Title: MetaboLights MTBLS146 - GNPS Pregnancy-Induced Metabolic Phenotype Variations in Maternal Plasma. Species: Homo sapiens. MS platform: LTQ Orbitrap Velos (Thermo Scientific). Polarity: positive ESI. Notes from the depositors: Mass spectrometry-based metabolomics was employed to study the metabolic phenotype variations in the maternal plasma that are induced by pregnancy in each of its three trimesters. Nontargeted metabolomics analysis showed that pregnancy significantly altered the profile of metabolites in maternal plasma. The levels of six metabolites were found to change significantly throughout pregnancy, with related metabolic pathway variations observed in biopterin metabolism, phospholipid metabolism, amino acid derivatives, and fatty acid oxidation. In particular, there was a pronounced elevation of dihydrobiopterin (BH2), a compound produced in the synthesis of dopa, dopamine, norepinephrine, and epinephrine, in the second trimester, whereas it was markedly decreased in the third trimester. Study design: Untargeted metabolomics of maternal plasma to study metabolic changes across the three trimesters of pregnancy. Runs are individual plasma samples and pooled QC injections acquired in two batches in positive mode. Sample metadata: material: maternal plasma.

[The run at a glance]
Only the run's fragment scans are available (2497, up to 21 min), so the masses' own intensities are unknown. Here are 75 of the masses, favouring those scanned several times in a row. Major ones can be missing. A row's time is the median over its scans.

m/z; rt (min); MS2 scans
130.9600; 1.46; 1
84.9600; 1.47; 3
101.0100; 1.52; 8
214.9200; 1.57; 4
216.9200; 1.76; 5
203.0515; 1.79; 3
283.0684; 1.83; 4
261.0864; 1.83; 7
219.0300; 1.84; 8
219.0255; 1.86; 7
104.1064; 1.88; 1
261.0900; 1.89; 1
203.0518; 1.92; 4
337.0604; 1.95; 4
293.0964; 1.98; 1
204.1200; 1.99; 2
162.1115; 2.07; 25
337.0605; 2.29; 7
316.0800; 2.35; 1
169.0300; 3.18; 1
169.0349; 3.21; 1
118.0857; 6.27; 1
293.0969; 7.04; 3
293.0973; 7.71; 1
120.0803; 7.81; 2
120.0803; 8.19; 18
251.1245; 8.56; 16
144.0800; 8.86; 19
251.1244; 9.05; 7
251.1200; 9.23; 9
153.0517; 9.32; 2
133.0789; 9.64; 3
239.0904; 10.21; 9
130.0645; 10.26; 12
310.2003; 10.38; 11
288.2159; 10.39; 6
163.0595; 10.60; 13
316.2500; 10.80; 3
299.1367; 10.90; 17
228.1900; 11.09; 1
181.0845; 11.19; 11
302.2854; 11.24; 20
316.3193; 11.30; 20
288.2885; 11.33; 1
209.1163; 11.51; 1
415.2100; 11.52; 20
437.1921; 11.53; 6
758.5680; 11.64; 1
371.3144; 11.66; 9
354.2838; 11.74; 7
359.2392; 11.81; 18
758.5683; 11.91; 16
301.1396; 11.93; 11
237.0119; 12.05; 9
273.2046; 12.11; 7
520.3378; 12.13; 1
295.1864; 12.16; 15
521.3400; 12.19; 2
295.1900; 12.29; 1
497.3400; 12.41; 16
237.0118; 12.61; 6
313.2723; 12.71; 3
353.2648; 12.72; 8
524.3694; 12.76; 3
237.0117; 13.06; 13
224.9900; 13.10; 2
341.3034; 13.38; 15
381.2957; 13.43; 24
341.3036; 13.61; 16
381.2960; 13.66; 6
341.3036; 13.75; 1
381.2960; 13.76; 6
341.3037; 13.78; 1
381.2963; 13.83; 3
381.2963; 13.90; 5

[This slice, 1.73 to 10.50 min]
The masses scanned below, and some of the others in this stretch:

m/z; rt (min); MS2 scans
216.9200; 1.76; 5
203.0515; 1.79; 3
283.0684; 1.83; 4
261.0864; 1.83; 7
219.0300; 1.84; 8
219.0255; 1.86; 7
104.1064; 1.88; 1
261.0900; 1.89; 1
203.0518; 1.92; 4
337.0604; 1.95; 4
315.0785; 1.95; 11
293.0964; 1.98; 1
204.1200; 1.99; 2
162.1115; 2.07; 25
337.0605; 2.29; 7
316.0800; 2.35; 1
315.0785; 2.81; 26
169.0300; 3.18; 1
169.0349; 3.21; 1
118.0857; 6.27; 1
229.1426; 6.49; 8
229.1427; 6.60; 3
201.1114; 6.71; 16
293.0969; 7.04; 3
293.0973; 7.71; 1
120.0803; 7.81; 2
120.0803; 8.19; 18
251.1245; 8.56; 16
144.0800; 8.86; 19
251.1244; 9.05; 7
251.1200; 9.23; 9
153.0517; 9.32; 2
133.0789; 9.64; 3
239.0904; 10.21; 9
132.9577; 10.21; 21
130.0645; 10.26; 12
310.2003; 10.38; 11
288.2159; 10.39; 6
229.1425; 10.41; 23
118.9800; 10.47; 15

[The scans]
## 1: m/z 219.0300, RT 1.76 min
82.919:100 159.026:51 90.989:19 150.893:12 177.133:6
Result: Reads as inorganic or metal-containing ion. This scan alone may not settle the call.

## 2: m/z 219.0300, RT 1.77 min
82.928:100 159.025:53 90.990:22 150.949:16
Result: Reads as inorganic or metal-containing ion. This scan alone may not settle the call.

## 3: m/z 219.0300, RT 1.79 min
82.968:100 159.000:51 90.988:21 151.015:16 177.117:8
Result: Reads as inorganic or metal-containing ion. This scan alone may not settle the call.

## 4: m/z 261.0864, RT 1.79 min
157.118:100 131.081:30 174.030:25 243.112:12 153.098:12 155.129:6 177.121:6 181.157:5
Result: Composition C8H18N2NaO4S+; not identified further. This scan alone may not settle the call.

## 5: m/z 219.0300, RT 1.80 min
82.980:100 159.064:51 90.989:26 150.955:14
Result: Reads as inorganic or metal-containing ion. This scan alone may not settle the call.

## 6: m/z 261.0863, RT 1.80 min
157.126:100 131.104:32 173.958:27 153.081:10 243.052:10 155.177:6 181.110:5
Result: Composition C8H18N2NaO4S+; not identified further. This scan alone may not settle the call. Much of the strong signal is not assigned to this ion.

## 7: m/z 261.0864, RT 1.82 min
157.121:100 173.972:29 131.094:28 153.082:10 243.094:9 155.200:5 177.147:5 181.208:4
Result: Composition C8H18N2NaO4S+; not identified further. This scan alone may not settle the call.

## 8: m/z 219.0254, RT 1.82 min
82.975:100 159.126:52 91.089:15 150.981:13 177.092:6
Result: Reads as inorganic or metal-containing ion. This scan alone may not settle the call.

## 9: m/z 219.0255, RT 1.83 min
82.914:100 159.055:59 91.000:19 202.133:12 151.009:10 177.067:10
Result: Reads as inorganic or metal-containing ion. This scan alone may not settle the call.

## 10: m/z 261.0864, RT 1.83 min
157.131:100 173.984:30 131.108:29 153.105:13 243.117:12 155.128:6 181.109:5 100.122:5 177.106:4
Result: Composition C8H18N2NaO4S+; not identified further. This scan alone may not settle the call.

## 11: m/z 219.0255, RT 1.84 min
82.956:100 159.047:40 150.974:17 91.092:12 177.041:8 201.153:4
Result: Reads as inorganic or metal-containing ion. This scan alone may not settle the call.

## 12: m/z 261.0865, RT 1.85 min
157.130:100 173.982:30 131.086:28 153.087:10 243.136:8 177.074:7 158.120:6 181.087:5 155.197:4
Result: Composition C8H18N2NaO4S+; not identified further. This scan alone may not settle the call.

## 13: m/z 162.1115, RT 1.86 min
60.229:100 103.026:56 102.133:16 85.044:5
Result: Best ion formula, uncertain: C7H16NO3+. Much of the strong signal is not assigned to this ion.

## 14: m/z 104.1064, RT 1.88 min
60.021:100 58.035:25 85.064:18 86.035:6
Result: Composition C5H14NO+; not identified further. This scan alone may not settle the call. Much of the strong signal is not assigned to this ion.

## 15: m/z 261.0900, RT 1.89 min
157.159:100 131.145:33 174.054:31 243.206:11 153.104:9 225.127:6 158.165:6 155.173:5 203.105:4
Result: Composition C8H18N2NaO4S+; not identified further. This scan alone may not settle the call. Much of the strong signal is not assigned to this ion.

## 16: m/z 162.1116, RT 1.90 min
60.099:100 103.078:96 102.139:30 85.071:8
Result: Best ion formula, uncertain: C7H16NO3+. This scan alone may not settle the call. Much of the strong signal is not assigned to this ion.

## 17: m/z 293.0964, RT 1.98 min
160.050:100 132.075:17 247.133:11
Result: Composition C10H17N2O8+; not identified further. This scan alone may not settle the call.

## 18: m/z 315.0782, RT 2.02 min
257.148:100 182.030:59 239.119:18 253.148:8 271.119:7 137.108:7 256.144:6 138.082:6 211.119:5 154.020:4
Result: Best ion formula, uncertain: C10H16N2NaO8+. This scan alone may not settle the call. Much of the strong signal is not assigned to this ion.

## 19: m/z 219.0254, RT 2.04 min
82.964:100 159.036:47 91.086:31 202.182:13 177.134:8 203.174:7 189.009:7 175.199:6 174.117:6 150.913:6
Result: Reads as inorganic or metal-containing ion. This scan alone may not settle the call.

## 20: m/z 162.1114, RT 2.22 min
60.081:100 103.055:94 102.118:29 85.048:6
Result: Best ion formula, uncertain: C7H16NO3+. This scan alone may not settle the call. Much of the strong signal is not assigned to this ion.

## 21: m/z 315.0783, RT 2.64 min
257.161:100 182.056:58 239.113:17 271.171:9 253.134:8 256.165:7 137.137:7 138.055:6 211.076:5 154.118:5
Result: Best ion formula, uncertain: C10H16N2NaO8+. This scan alone may not settle the call. Much of the strong signal is not assigned to this ion.

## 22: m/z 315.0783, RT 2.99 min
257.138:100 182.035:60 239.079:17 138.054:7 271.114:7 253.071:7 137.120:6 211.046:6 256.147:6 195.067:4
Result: Best ion formula, uncertain: C10H16N2NaO8+. This scan alone may not settle the call. Much of the strong signal is not assigned to this ion.

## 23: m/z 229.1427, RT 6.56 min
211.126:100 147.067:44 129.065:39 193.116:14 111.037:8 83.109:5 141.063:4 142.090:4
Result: Best ion formula, uncertain: C12H21O4+. This scan alone may not settle the call. Much of the strong signal is not assigned to this ion.

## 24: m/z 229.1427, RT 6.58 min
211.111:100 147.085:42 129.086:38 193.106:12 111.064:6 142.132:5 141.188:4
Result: Best ion formula, uncertain: C12H21O4+. This scan alone may not settle the call. Much of the strong signal is not assigned to this ion.

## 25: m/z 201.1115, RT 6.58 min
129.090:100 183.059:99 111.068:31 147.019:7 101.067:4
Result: Best ion formula, uncertain: C10H17O4+. This scan alone may not settle the call. Much of the strong signal is not assigned to this ion.

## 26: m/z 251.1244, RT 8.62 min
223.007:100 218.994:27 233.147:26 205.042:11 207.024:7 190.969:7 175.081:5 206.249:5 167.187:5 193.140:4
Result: Best ion formula, uncertain: C12H20NaO4+. This ion alone may not settle the call. Much of the strong signal is not assigned to this ion.

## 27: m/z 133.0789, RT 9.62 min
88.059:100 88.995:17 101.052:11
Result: Best ion formula, uncertain: C5H13N2S+. This scan alone may not settle the call. Much of the strong signal is not assigned to this ion.

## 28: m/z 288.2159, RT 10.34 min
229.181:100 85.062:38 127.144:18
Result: Best ion formula, uncertain: C15H30NO4+. Class: Fatty Acyls. This scan alone may not settle the call.
Peaks: 229.181 C13H25O3+

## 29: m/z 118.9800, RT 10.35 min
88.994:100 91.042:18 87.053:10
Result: Reads as inorganic or metal-containing ion. This scan alone may not settle the call.

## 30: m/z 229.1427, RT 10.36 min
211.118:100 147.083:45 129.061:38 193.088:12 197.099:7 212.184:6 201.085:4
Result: Best ion formula, uncertain: C12H21O4+. This scan alone may not settle the call. Much of the strong signal is not assigned to this ion.

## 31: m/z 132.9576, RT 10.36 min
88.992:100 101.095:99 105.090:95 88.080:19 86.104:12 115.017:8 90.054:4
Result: Reads as inorganic or metal-containing ion. This scan alone may not settle the call.

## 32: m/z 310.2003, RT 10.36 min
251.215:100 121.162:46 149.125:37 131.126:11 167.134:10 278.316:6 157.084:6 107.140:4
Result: Best ion formula, uncertain: C15H29NNaO4+. This ion alone may not settle the call. Much of the strong signal is not assigned to this ion.

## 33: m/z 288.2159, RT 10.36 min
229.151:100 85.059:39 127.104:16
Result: Best ion formula, uncertain: C15H30NO4+. This scan alone may not settle the call. Much of the strong signal is not assigned to this ion.

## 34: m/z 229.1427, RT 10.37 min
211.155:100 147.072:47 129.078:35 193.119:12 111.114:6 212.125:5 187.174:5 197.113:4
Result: Composition C12H21O4+; not identified further. This scan alone may not settle the call. Much of the strong signal is not assigned to this ion.

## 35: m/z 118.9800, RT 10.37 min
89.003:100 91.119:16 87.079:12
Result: Reads as inorganic or metal-containing ion. This scan alone may not settle the call.

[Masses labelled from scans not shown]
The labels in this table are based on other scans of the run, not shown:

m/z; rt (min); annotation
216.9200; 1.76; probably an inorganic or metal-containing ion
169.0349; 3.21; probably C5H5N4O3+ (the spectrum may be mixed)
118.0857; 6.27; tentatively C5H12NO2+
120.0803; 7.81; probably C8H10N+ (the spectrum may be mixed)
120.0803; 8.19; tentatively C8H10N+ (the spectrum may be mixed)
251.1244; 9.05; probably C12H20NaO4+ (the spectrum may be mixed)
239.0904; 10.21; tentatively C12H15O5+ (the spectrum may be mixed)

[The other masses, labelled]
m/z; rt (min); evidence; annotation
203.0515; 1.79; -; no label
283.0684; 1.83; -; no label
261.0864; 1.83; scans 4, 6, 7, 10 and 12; probably C8H18N2NaO4S+
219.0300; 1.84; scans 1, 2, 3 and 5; probably an inorganic or metal-containing ion
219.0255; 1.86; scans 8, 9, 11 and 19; probably an inorganic or metal-containing ion
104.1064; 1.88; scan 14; probably C5H14NO+ (the spectrum may be mixed)
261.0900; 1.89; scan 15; probably C8H18N2NaO4S+ (the spectrum may be mixed)
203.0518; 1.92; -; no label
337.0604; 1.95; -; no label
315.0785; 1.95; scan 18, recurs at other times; tentatively C10H16N2NaO8+ (the spectrum may be mixed) (perhaps background, or a peak's tail)
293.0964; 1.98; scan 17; probably C10H17N2O8+
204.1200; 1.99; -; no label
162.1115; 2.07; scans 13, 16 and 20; tentatively C7H16NO3+ (the spectrum may be mixed)
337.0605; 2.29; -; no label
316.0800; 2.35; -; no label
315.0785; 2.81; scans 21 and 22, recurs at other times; tentatively C10H16N2NaO8+ (the spectrum may be mixed) (perhaps background, or a peak's tail)
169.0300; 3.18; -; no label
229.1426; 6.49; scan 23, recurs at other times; tentatively C12H21O4+ (the spectrum may be mixed) (perhaps background, or a peak's tail)
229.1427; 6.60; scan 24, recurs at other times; tentatively C12H21O4+ (the spectrum may be mixed) (perhaps background, or a peak's tail)
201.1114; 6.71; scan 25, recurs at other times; tentatively C10H17O4+ (the spectrum may be mixed) (perhaps background, or a peak's tail)
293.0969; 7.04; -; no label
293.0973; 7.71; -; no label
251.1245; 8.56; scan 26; tentatively C12H20NaO4+ (the spectrum may be mixed)
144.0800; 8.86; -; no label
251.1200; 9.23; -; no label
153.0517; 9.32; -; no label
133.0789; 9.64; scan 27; tentatively C5H13N2S+ (the spectrum may be mixed)
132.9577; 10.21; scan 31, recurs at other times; probably an inorganic or metal-containing ion (perhaps background, or a peak's tail)
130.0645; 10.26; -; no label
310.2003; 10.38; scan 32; tentatively C15H29NNaO4+ (the spectrum may be mixed)
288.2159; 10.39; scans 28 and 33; tentatively C15H30NO4+
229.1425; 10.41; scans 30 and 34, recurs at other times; tentatively C12H21O4+ (the spectrum may be mixed) (perhaps background, or a peak's tail)
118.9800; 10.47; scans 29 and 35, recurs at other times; probably an inorganic or metal-containing ion (perhaps background, or a peak's tail)